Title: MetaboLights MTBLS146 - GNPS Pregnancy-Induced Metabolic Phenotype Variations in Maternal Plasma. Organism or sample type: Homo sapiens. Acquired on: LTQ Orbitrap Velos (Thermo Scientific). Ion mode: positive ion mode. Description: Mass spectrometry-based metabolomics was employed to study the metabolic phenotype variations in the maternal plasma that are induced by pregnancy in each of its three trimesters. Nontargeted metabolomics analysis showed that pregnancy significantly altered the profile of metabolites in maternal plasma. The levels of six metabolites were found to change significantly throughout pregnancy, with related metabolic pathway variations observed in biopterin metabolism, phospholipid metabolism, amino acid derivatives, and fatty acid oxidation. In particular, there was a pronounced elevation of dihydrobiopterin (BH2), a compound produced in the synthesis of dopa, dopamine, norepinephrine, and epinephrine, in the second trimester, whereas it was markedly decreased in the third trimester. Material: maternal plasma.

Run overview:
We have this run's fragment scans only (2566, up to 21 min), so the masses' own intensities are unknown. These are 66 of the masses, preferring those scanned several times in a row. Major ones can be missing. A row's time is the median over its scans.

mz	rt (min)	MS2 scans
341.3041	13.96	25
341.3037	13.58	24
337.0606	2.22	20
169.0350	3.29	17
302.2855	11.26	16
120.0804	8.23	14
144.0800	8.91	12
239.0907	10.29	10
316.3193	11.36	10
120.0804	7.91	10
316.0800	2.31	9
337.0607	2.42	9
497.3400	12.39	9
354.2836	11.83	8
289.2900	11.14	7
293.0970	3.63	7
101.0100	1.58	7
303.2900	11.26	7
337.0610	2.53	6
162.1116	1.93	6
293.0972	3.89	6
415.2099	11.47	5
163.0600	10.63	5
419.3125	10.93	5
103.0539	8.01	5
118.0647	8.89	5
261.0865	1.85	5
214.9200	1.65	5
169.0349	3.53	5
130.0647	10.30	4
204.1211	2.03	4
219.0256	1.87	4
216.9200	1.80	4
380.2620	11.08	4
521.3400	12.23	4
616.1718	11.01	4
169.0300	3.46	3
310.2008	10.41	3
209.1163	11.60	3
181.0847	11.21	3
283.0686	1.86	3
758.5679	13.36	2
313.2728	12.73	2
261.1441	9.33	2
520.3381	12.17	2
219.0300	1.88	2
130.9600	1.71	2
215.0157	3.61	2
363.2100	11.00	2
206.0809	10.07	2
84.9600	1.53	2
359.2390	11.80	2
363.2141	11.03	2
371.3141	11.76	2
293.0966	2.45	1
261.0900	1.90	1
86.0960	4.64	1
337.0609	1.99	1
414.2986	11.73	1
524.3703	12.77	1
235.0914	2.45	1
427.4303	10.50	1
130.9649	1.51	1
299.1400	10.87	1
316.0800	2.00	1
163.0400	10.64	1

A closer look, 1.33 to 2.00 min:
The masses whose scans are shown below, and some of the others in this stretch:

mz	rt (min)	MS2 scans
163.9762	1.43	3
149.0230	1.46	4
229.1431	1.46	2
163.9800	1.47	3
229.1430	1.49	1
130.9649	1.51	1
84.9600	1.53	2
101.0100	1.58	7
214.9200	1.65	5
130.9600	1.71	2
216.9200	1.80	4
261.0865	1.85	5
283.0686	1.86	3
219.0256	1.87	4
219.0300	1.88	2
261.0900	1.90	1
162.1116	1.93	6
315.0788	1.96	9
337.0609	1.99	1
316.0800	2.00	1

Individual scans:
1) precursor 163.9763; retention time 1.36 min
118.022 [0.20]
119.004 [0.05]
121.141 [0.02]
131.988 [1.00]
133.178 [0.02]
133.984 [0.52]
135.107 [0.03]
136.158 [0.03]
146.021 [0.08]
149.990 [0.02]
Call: Likely inorganic or metal-containing ion. This scan alone may not settle the call. Confidence 0.78.

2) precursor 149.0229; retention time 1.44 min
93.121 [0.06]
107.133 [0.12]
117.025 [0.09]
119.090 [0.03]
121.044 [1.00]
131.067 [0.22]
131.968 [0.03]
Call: Ion formula probably C8H5O3+. This scan alone may not settle the call. Some main peaks are unassigned, so the spectrum may be mixed.

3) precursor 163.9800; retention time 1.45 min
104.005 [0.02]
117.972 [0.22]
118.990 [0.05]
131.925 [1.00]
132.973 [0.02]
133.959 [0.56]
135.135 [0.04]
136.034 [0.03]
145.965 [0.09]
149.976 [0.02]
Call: Likely inorganic or metal-containing ion. Confidence 0.80.

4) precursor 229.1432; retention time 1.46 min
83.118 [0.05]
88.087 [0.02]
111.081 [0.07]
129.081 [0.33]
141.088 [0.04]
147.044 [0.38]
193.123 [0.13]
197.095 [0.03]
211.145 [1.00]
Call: Ion formula C12H21O4+; adduct and structure open. This scan alone may not settle the call. Some main peaks are unassigned, so the spectrum may be mixed.

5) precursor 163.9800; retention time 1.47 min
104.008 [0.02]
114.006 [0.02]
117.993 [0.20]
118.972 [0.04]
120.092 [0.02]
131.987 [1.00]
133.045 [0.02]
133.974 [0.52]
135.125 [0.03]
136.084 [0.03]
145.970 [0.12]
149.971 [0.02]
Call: Likely inorganic or metal-containing ion. This scan alone may not settle the call. Confidence 0.78.

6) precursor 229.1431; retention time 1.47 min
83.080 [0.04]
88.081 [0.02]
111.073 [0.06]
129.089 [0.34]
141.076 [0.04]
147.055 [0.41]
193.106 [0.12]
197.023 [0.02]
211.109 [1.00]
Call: Ion formula probably C12H21O4+. This scan alone may not settle the call. Some main peaks are unassigned, so the spectrum may be mixed.

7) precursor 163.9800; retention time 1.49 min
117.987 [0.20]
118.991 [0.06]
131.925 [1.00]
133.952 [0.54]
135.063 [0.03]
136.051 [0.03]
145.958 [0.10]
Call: Likely inorganic or metal-containing ion. This scan alone may not settle the call. Confidence 0.78.

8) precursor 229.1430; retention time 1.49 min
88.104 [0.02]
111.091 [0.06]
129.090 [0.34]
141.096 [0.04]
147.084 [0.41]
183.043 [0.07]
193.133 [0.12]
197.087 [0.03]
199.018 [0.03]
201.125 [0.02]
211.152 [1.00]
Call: Ion formula probably C12H21O4+. This scan alone may not settle the call. Some main peaks are unassigned, so the spectrum may be mixed.

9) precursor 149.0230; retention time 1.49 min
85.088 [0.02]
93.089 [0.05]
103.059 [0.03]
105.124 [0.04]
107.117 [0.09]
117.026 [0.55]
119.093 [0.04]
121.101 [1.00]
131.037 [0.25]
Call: Ion formula probably C8H5O3+. This scan alone may not settle the call. Some main peaks are unassigned, so the spectrum may be mixed.

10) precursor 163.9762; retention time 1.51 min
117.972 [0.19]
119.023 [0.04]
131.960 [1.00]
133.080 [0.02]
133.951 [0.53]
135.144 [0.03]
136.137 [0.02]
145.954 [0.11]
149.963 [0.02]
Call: Likely inorganic or metal-containing ion. This scan alone may not settle the call. Confidence 0.76.

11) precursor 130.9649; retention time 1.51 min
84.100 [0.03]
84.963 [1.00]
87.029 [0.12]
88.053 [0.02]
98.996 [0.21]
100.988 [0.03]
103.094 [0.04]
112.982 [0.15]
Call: Likely inorganic or metal-containing ion. This scan alone may not settle the call. Confidence 0.67.

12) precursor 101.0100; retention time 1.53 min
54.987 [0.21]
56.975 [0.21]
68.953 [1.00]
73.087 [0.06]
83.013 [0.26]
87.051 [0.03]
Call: Likely inorganic or metal-containing ion. Confidence 0.80.

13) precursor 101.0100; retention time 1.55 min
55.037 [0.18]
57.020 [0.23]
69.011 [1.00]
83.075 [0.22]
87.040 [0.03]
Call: Likely inorganic or metal-containing ion. This scan alone may not settle the call. Confidence 0.78.

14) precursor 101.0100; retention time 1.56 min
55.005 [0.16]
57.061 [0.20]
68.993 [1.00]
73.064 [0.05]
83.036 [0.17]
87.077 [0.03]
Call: Likely inorganic or metal-containing ion. This scan alone may not settle the call. Confidence 0.78.

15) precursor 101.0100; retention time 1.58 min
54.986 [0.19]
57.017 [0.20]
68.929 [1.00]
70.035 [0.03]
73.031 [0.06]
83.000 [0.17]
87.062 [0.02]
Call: Likely inorganic or metal-containing ion. This scan alone may not settle the call. Confidence 0.78.

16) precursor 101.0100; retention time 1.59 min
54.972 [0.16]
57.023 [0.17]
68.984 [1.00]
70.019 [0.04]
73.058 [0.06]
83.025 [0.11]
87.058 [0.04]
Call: Likely inorganic or metal-containing ion. Confidence 0.80.

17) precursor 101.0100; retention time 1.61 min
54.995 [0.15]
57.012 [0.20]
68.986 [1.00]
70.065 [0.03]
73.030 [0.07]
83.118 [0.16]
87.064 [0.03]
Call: Likely inorganic or metal-containing ion. This scan alone may not settle the call. Confidence 0.78.

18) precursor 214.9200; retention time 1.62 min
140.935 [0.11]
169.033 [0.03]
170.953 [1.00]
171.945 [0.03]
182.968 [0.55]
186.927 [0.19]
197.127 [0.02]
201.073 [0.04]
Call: Likely inorganic or metal-containing ion. This scan alone may not settle the call. Confidence 0.78.

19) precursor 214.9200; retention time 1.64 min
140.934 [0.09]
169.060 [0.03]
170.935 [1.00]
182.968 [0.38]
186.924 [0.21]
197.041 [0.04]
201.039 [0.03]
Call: Likely inorganic or metal-containing ion. Confidence 0.80.

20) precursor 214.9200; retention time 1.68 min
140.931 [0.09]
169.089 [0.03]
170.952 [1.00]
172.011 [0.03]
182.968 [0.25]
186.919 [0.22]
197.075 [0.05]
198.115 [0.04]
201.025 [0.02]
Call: Likely inorganic or metal-containing ion. This scan alone may not settle the call. Confidence 0.78.

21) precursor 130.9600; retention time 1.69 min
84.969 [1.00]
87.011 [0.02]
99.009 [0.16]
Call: Likely inorganic or metal-containing ion. This scan alone may not settle the call. Confidence 0.78.

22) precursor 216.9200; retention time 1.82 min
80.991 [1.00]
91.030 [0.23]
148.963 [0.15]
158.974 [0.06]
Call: Likely inorganic or metal-containing ion. This scan alone may not settle the call. Confidence 0.78.

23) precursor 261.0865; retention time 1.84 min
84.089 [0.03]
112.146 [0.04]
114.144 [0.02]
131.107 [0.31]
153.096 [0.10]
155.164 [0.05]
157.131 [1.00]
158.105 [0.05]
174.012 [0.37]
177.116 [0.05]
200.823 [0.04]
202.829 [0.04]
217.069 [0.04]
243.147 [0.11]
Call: Ion formula probably C8H18N2NaO4S+.

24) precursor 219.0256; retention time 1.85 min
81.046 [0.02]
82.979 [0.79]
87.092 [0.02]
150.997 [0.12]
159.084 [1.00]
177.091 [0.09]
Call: Likely inorganic or metal-containing ion. This scan alone may not settle the call. Confidence 0.78.

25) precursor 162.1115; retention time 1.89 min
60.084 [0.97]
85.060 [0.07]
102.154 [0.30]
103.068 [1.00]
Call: Ion formula probably C7H16NO3+. This scan alone may not settle the call. Some main peaks are unassigned, so the spectrum may be mixed.

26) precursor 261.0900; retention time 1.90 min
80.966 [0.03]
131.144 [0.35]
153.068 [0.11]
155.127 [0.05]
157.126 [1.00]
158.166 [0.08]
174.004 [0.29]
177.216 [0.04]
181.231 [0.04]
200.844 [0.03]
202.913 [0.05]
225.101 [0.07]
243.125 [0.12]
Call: Ion formula probably C8H18N2NaO4S+. This scan alone may not settle the call. Some main peaks are unassigned, so the spectrum may be mixed.

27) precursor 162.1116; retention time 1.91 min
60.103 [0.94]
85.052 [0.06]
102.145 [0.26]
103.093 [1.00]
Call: Ion formula probably C7H16NO3+. This scan alone may not settle the call. Some main peaks are unassigned, so the spectrum may be mixed.

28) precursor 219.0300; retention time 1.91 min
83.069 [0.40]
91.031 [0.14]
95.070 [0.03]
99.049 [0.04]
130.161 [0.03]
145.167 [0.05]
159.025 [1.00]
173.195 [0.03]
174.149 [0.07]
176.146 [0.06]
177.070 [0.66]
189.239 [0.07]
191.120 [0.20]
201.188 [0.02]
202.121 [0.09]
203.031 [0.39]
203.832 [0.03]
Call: Likely inorganic or metal-containing ion. This scan alone may not settle the call. Confidence 0.78.

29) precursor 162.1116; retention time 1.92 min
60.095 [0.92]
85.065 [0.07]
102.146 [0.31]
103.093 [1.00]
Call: Ion formula probably C7H16NO3+. This scan alone may not settle the call. Some main peaks are unassigned, so the spectrum may be mixed.

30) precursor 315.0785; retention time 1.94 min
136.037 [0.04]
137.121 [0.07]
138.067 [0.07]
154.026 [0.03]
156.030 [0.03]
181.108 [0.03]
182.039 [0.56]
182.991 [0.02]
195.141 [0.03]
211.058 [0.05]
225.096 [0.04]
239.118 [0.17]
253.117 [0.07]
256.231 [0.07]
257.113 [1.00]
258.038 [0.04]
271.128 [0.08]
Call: Ion formula probably C10H16N2NaO8+. This scan alone may not settle the call. Some main peaks are unassigned, so the spectrum may be mixed.

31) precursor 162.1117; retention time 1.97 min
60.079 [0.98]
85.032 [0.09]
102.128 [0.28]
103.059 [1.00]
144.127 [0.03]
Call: Ion formula C7H16NO3+; adduct and structure open. This scan alone may not settle the call. Some main peaks are unassigned, so the spectrum may be mixed.

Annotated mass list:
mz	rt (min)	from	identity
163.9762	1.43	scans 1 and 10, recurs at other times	probably an inorganic or metal-containing ion (perhaps background, or a peak's tail)
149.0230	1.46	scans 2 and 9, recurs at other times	tentatively C8H5O3+ (the spectrum may be mixed) (perhaps background, or a peak's tail)
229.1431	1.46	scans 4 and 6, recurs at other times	probably C12H21O4+ (the spectrum may be mixed) (perhaps background, or a peak's tail)
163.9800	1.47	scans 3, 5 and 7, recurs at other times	probably an inorganic or metal-containing ion (perhaps background, or a peak's tail)
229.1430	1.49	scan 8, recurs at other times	tentatively C12H21O4+ (the spectrum may be mixed) (perhaps background, or a peak's tail)
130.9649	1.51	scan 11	probably an inorganic or metal-containing ion
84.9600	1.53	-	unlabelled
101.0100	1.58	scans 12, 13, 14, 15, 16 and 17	probably an inorganic or metal-containing ion
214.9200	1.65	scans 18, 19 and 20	probably an inorganic or metal-containing ion
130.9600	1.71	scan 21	probably an inorganic or metal-containing ion
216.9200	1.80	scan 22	probably an inorganic or metal-containing ion
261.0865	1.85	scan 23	tentatively C8H18N2NaO4S+
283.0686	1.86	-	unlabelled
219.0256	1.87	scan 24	probably an inorganic or metal-containing ion
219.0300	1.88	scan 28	probably an inorganic or metal-containing ion
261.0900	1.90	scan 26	tentatively C8H18N2NaO4S+ (the spectrum may be mixed)
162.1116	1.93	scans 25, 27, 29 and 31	tentatively C7H16NO3+ (the spectrum may be mixed)
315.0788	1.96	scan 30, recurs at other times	tentatively C10H16N2NaO8+ (the spectrum may be mixed) (perhaps background, or a peak's tail)
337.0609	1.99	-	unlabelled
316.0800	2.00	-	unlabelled